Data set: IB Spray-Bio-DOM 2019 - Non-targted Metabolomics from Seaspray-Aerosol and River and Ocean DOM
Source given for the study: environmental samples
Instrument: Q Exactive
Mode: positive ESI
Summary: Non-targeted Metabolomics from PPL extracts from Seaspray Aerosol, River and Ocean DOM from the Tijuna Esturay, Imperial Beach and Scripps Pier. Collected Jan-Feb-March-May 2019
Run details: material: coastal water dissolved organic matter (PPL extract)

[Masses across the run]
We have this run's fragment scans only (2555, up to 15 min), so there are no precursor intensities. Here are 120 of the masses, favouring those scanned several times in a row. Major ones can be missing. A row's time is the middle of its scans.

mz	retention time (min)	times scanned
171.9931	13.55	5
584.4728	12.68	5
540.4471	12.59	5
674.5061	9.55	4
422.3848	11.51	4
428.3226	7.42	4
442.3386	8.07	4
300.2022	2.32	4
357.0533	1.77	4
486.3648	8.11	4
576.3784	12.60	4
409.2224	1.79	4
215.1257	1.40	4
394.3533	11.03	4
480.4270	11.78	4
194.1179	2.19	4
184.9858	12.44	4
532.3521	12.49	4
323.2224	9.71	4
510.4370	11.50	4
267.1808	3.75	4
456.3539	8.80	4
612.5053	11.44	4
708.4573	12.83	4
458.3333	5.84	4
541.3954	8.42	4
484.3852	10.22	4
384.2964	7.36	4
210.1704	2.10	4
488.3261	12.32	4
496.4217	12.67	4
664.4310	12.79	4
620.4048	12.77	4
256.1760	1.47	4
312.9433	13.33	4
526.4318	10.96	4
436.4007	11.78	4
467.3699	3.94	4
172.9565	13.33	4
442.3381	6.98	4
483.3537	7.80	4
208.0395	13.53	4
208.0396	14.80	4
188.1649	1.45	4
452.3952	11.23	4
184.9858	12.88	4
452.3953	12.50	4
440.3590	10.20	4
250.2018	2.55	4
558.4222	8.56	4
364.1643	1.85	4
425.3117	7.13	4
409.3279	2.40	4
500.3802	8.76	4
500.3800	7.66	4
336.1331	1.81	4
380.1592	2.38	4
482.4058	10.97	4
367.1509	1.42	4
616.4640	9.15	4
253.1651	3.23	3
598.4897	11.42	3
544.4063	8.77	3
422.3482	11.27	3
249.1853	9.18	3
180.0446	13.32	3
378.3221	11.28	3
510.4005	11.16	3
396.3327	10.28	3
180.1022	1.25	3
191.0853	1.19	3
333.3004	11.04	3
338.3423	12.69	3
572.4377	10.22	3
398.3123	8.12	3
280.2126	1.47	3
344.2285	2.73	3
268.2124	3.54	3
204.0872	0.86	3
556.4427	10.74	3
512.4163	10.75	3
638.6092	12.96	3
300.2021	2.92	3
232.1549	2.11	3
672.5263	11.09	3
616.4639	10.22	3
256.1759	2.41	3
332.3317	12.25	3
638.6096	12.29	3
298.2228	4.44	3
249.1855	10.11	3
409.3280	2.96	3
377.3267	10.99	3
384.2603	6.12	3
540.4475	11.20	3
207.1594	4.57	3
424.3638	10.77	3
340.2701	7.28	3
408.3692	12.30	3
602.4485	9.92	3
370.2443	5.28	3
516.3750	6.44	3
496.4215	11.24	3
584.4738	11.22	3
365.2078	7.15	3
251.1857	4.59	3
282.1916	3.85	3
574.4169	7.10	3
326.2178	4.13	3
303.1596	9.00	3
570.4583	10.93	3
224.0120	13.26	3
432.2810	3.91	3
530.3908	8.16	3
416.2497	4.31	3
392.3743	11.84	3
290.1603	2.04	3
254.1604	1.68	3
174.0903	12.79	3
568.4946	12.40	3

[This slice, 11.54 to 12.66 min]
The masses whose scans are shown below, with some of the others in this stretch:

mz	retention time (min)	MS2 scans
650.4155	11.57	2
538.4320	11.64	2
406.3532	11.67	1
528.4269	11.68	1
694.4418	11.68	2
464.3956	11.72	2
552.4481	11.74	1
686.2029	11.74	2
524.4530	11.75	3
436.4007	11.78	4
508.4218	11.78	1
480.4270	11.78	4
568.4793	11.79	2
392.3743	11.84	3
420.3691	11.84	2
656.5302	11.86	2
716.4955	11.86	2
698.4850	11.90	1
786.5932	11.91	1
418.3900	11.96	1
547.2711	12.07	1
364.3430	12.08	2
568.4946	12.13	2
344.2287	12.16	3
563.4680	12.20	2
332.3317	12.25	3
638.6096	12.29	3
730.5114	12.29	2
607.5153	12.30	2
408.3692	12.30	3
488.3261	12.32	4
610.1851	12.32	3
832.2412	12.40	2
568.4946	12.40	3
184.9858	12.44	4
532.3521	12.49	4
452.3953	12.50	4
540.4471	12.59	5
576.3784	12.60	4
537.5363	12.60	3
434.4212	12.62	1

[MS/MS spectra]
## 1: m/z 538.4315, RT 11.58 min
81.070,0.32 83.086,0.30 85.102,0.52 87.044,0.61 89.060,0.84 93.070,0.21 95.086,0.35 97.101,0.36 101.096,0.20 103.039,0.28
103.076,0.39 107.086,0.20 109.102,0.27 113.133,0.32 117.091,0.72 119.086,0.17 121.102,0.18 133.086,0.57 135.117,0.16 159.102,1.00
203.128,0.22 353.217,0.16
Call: Tentatively CCCCCCCCCCCCCCCOCCOCCOCCOCCOCCOCC(=O)OC or a related isomer (C28H56O8, [M+NH4]+). A better scan would help confirm this. Confidence 0.51.
Candidates for C28H56O8 [M+NH4]+, with the chance of each: CCCCCCCCCCCCCCCOCCOCCOCCOCCOCCOCC(=O)OC: 0.35; other: 0.65
Peak assignments: 353.217 = C16H33O8+; 203.128 = C10H19O4+; 159.102 = C8H15O3+; 135.117 = C10H15+; 121.102 = C9H13+; 119.086 = C9H11+; 117.091 = C6H13O2+; 113.133 = C8H17+; 109.102 = C8H13+; 107.086 = C8H11+; 103.076 = C5H11O2+; 103.039 = C4H7O3+; 101.096 = C6H13O+; 97.101 = C7H13+; 95.086 = C7H11+; 93.070 = C7H9+; 87.044 = C4H7O2+; 85.102 = C6H13+; 83.086 = C6H11+; 81.070 = C6H9+

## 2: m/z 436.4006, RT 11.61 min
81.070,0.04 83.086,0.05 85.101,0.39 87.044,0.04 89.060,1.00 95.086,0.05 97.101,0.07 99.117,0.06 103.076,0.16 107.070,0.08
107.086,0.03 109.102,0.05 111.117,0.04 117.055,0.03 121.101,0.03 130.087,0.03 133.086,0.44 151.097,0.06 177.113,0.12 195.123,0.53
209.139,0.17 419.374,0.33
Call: Likely 2-[2-[2-(2-hexadecoxyethoxy)ethoxy]ethoxy]ethanol, CCCCCCCCCCCCCCCCOCCOCCOCCOCCO or a close isomer (C24H50O5, [M+NH4]+). Confidence 0.70. Likely class: Organooxygen compounds.
Peak assignments: 419.374 = C24H51O5+ (NH3 lost); 209.139 = C9H21O5+; 195.123 = C8H19O5+; 151.097 = C6H15O4+; 111.117 = C8H15+; 109.102 = C8H13+; 107.070 = C4H11O3+; 103.076 = C5H11O2+; 99.117 = C7H15+; 97.101 = C7H13+; 95.086 = C7H11+; 87.044 = C4H7O2+; 85.101 = C6H13+; 83.086 = C6H11+

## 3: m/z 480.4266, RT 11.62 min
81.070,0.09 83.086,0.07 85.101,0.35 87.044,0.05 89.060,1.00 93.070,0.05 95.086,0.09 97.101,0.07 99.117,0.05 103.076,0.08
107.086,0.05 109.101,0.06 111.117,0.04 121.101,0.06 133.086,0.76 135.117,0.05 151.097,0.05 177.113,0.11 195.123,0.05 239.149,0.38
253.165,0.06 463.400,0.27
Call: Tentatively 2-[2-[2-[2-(2-hexadecoxyethoxy)ethoxy]ethoxy]ethoxy]ethanol, CCCCCCCCCCCCCCCCOCCOCCOCCOCCOCCO or a related isomer (C26H54O6, [M+NH4]+). Confidence 0.52. Likely class: Organooxygen compounds.
Candidates for C26H54O6 [M+NH4]+, with the chance of each: 2-[2-[2-[2-(2-hexadecoxyethoxy)ethoxy]ethoxy]ethoxy]ethanol, CCCCCCCCCCCCCCCCOCCOCCOCCOCCOCCO: 0.34; other: 0.66
Peak assignments: 463.400 = C26H55O6+ (NH3 lost); 253.165 = C11H25O6+; 239.149 = C10H23O6+; 195.123 = C8H19O5+; 151.097 = C6H15O4+; 135.117 = C10H15+; 121.101 = C9H13+; 111.117 = C8H15+; 109.101 = C8H13+; 107.086 = C8H11+; 103.076 = C5H11O2+; 99.117 = C7H15+; 97.101 = C7H13+; 95.086 = C7H11+; 93.070 = C7H9+; 87.044 = C4H7O2+; 85.101 = C6H13+; 83.086 = C6H11+; 81.070 = C6H9+

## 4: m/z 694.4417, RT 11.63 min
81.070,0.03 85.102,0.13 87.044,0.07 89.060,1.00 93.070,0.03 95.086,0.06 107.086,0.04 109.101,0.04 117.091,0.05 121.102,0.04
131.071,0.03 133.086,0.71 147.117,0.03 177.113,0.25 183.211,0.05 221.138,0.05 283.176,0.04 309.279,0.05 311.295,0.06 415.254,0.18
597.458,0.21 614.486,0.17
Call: Tentatively CCCCCCCCCCCCCOCCOCCOCCOCCOCCOCCOCCOCCOCCOS(=O)(=O)O or a related isomer (C31H64O13S, [M+NH4]+). Confidence 0.50.
Candidates for C31H64O13S [M+NH4]+, with the chance of each: CCCCCCCCCCCCCOCCOCCOCCOCCOCCOCCOCCOCCOCCOS(=O)(=O)O: 0.35; other: 0.65
Peak assignments: 597.458 = C31H65O10+ (H3NO3S lost); 415.254 = C18H39O10+; 311.295 = C20H39O2+; 309.279 = C20H37O2+; 221.138 = C10H21O5+; 183.211 = C13H27+; 177.113 = C8H17O4+; 117.091 = C6H13O2+; 109.101 = C8H13+; 95.086 = C7H11+; 89.060 = C4H9O2+; 87.044 = C4H7O2+; 85.102 = C6H13+

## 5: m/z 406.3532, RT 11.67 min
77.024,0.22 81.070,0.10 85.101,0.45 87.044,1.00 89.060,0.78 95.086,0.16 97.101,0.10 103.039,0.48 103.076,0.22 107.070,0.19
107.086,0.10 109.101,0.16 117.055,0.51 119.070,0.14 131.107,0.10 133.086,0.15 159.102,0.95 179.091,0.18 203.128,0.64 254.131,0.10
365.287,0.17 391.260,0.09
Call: Likely formula C22H44O5 ([M+NH4]+, ion C22H48NO5+). Confidence 0.98.
Peak assignments: 203.128 = C10H19O4+; 179.091 = C7H15O5+; 159.102 = C8H15O3+; 131.107 = C7H15O2+; 119.070 = C5H11O3+; 117.055 = C5H9O3+; 109.101 = C8H13+; 107.086 = C8H11+; 107.070 = C4H11O3+; 103.076 = C5H11O2+; 103.039 = C4H7O3+; 97.101 = C7H13+; 95.086 = C7H11+; 87.044 = C4H7O2+; 85.101 = C6H13+; 81.070 = C6H9+; 77.024 = C2H5O3+

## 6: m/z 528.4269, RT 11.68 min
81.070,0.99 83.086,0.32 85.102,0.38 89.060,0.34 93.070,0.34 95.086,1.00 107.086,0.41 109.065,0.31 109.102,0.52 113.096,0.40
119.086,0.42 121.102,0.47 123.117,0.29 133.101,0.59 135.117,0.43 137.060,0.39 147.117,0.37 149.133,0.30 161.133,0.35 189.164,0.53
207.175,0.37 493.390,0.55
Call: Ion formula C30H58NO6+; adduct and structure open. Confidence 0.97.
Peak assignments: 493.390 = C30H53O5+ (H2O + NH3 lost); 207.175 = C14H23O+; 189.164 = C14H21+; 161.133 = C12H17+; 149.133 = C11H17+; 147.117 = C11H15+; 137.060 = C8H9O2+; 135.117 = C10H15+; 123.117 = C9H15+; 121.102 = C9H13+; 119.086 = C9H11+; 113.096 = C7H13O+; 109.102 = C8H13+; 109.065 = C7H9O+; 107.086 = C8H11+; 95.086 = C7H11+; 93.070 = C7H9+; 85.102 = C6H13+; 83.086 = C6H11+; 81.070 = C6H9+

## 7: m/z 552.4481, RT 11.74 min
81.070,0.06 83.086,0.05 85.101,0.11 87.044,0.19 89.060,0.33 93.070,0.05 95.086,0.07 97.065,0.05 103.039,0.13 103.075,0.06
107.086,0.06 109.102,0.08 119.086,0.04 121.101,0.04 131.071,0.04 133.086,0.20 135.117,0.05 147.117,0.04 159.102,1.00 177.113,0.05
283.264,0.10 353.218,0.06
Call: Likely formula C29H58O8 ([M+NH4]+, ion C29H62NO8+). Confidence 0.99.
Peak assignments: 353.218 = C16H33O8+; 283.264 = C18H35O2+; 159.102 = C8H15O3+; 135.117 = C10H15+; 131.071 = C6H11O3+; 121.101 = C9H13+; 119.086 = C9H11+; 109.102 = C8H13+; 107.086 = C8H11+; 103.075 = C5H11O2+; 103.039 = C4H7O3+; 97.065 = C6H9O+; 95.086 = C7H11+; 93.070 = C7H9+; 87.044 = C4H7O2+; 85.101 = C6H13+; 83.086 = C6H11+; 81.070 = C6H9+

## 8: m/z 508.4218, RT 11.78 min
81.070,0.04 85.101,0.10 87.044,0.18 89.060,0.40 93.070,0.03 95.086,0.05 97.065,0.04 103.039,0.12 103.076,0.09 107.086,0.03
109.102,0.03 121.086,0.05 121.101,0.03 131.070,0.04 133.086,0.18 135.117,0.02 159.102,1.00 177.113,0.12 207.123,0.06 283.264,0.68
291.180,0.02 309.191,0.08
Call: Likely formula C27H54O7 ([M+NH4]+, ion C27H58NO7+). Confidence 0.98.
Peak assignments: 309.191 = C14H29O7+; 207.123 = C9H19O5+; 159.102 = C8H15O3+; 131.070 = C6H11O3+; 121.086 = C5H13O3+; 103.076 = C5H11O2+; 103.039 = C4H7O3+; 95.086 = C7H11+; 87.044 = C4H7O2+; 85.101 = C6H13+

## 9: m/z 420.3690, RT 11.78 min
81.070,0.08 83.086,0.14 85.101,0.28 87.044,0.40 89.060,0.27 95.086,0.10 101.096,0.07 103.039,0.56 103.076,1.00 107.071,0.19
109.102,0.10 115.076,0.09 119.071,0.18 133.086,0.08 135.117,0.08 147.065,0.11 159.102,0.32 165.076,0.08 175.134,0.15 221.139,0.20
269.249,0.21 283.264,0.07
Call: Likely formula C23H46O5 ([M+NH4]+, ion C23H50NO5+). Confidence 0.97.
Peak assignments: 175.134 = C9H19O3+; 165.076 = C6H13O5+; 159.102 = C8H15O3+; 147.065 = C6H11O4+; 135.117 = C10H15+; 119.071 = C5H11O3+; 115.076 = C6H11O2+; 109.102 = C8H13+; 107.071 = C4H11O3+; 103.076 = C5H11O2+; 103.039 = C4H7O3+; 101.096 = C6H13O+; 95.086 = C7H11+; 87.044 = C4H7O2+; 85.101 = C6H13+; 83.086 = C6H11+; 81.070 = C6H9+

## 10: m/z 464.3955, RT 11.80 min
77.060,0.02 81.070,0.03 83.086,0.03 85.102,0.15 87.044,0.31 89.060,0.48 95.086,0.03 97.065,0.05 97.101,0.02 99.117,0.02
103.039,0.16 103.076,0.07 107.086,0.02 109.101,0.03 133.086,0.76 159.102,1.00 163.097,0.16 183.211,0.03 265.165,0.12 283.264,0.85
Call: Likely formula C25H50O6 ([M+NH4]+, ion C25H54NO6+). Confidence 0.96.
Candidates for C25H50O6 [M+NH4]+, with the chance of each: CCCCCCCCCCCCCOCCOCCOCCOCC(=O)OCCCC (in silico): 0.10; other: 0.90
Peak assignments: 265.165 = C12H25O6+; 163.097 = C7H15O4+; 159.102 = C8H15O3+; 103.076 = C5H11O2+; 103.039 = C4H7O3+; 97.065 = C6H9O+; 87.044 = C4H7O2+; 85.102 = C6H13+

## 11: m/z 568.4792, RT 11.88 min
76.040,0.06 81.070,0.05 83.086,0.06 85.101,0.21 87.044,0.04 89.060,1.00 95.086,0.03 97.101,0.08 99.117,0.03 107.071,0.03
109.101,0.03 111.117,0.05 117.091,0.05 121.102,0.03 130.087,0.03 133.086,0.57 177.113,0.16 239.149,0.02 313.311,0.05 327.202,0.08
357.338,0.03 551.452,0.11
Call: Ion formula C30H66NO8+; adduct and structure open. Confidence 1.00. Likely class: Organooxygen compounds.
Peak assignments: 551.452 = C30H63O8+ (NH3 lost); 327.202 = C14H31O8+; 117.091 = C6H13O2+; 111.117 = C8H15+; 97.101 = C7H13+; 87.044 = C4H7O2+; 85.101 = C6H13+; 83.086 = C6H11+; 81.070 = C6H9+

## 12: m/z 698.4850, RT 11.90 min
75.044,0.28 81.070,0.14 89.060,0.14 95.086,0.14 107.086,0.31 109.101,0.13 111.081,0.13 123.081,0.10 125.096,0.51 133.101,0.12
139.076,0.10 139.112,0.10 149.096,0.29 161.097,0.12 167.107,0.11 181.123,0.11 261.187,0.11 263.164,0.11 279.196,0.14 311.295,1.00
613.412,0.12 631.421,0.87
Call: Likely formula C38H64O10 ([M+NH4]+, ion C38H68NO10+). Confidence 0.99.
Peak assignments: 631.421 = C37H59O8+; 613.412 = C37H57O7+; 311.295 = C20H39O2+; 279.196 = C17H27O3+; 263.164 = C16H23O3+; 181.123 = C11H17O2+; 167.107 = C10H15O2+; 161.097 = C11H13O+; 149.096 = C10H13O+; 139.112 = C9H15O+; 139.076 = C8H11O2+; 125.096 = C8H13O+; 123.081 = C8H11O+; 111.081 = C7H11O+; 109.101 = C8H13+; 107.086 = C8H11+; 95.086 = C7H11+; 81.070 = C6H9+; 75.044 = C3H7O2+

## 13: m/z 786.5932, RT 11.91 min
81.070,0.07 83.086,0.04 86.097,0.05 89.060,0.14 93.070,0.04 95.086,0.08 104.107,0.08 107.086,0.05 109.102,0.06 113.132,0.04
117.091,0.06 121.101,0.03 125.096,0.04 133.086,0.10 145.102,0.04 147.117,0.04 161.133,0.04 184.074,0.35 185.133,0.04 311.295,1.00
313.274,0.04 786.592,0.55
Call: By mass alone: 117.091 C6H13O2+, 109.102 C8H13+, 104.107 C5H14NO+, 95.086 C7H11+, 89.060 C4H9O2+, 86.097 C5H12N+, 81.070 C6H9+.

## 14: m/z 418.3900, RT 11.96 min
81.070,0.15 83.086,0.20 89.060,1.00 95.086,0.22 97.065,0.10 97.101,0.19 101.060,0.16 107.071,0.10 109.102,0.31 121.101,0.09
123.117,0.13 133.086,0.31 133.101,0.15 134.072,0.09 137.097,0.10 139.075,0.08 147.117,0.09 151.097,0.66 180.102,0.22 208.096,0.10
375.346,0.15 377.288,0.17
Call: Likely formula C24H48O4 ([M+NH4]+, ion C24H52NO4+). Confidence 0.89.
Peak assignments: 151.097 = C6H15O4+; 147.117 = C11H15+; 139.075 = C8H11O2+; 123.117 = C9H15+; 121.101 = C9H13+; 109.102 = C8H13+; 107.071 = C4H11O3+; 101.060 = C5H9O2+; 97.101 = C7H13+; 97.065 = C6H9O+; 95.086 = C7H11+; 83.086 = C6H11+; 81.070 = C6H9+

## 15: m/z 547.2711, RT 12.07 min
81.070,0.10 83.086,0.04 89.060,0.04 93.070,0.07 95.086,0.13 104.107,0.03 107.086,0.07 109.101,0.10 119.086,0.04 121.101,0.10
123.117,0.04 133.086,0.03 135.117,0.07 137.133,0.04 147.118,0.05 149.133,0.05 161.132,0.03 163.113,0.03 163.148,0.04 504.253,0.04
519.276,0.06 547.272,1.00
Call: Neutral losses: CO to 519.276. By mass alone: 163.148 C12H19+, 163.113 C11H15O+, 161.132 C12H17+, 149.133 C11H17+, 137.133 C10H17+, 135.117 C10H15+, 121.101 C9H13+, 119.086 C9H11+, 109.101 C8H13+, 107.086 C8H11+, 104.107 C5H14NO+, 95.086 C7H11+, 93.070 C7H9+, 89.060 C4H9O2+, 83.086 C6H11+, 81.070 C6H9+. Commonly read as 104.107 (choline), 89.060 (polyethylene glycol unit), though other structures fit.

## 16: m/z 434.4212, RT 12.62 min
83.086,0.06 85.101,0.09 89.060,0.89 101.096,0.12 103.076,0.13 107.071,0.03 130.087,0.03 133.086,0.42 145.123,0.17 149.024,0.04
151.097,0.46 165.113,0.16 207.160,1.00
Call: Tentatively 2-[2-(2-nonadecoxyethoxy)ethoxy]ethanol, CCCCCCCCCCCCCCCCCCCOCCOCCOCCO or a related isomer (C25H52O4, [M+NH4]+). Confidence 0.51.
Candidates for C25H52O4 [M+NH4]+, with the chance of each: 2-[2-(2-nonadecoxyethoxy)ethoxy]ethanol, CCCCCCCCCCCCCCCCCCCOCCOCCOCCO: 0.11; other: 0.89
Peak assignments: 207.160 = C10H23O4+; 165.113 = C7H17O4+; 151.097 = C6H15O4+; 145.123 = C8H17O2+; 103.076 = C5H11O2+; 101.096 = C6H13O+; 85.101 = C6H13+; 83.086 = C6H11+

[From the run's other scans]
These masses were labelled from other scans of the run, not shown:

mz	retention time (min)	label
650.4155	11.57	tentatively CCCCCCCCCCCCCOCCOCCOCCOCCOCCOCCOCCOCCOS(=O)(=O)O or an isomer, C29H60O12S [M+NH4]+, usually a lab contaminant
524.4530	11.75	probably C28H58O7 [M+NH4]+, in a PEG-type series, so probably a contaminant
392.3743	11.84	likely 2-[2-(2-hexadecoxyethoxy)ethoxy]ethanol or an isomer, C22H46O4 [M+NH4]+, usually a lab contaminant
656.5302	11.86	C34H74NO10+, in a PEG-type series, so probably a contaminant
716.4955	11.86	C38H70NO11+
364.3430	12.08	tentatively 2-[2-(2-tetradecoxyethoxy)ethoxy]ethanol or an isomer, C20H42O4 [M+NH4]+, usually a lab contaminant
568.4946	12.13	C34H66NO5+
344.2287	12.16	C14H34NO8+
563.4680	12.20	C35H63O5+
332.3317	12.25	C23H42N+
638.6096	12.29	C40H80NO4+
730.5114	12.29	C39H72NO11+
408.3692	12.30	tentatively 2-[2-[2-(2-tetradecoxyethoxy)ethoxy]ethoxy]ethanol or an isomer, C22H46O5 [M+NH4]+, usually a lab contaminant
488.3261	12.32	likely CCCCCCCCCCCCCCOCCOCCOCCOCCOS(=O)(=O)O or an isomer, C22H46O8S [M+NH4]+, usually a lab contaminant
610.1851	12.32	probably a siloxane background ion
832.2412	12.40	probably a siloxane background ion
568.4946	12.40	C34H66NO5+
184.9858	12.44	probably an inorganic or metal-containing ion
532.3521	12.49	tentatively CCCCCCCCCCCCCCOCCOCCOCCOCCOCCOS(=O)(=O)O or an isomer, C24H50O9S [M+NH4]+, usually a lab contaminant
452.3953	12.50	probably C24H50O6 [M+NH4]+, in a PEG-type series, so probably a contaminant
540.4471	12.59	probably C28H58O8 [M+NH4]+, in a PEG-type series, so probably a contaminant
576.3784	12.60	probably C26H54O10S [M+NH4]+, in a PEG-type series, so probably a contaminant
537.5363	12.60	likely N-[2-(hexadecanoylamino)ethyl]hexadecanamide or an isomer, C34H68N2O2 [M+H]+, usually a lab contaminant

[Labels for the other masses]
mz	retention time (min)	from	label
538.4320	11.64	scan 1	tentatively CCCCCCCCCCCCCCCOCCOCCOCCOCCOCCOCC(=O)OC or an isomer, C28H56O8 [M+NH4]+, usually a lab contaminant
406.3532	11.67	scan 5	probably C22H44O5 [M+NH4]+
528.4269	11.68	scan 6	C30H58NO6+
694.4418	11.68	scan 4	tentatively CCCCCCCCCCCCCOCCOCCOCCOCCOCCOCCOCCOCCOCCOS(=O)(=O)O or an isomer, C31H64O13S [M+NH4]+, usually a lab contaminant
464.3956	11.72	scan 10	probably C25H50O6 [M+NH4]+
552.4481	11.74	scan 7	probably C29H58O8 [M+NH4]+
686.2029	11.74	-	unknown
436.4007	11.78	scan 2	likely 2-[2-[2-(2-hexadecoxyethoxy)ethoxy]ethoxy]ethanol or an isomer, C24H50O5 [M+NH4]+, usually a lab contaminant
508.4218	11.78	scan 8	probably C27H54O7 [M+NH4]+
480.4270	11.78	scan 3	tentatively 2-[2-[2-[2-(2-hexadecoxyethoxy)ethoxy]ethoxy]ethoxy]ethanol or an isomer, C26H54O6 [M+NH4]+, usually a lab contaminant
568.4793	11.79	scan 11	C30H66NO8+, in a PEG-type series, so probably a contaminant
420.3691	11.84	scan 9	probably C23H46O5 [M+NH4]+
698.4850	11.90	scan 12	probably C38H64O10 [M+NH4]+
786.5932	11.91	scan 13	unknown
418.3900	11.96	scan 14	probably C24H48O4 [M+NH4]+
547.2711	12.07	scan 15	unknown
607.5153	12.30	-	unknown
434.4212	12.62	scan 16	tentatively 2-[2-(2-nonadecoxyethoxy)ethoxy]ethanol or an isomer, C25H52O4 [M+NH4]+, usually a lab contaminant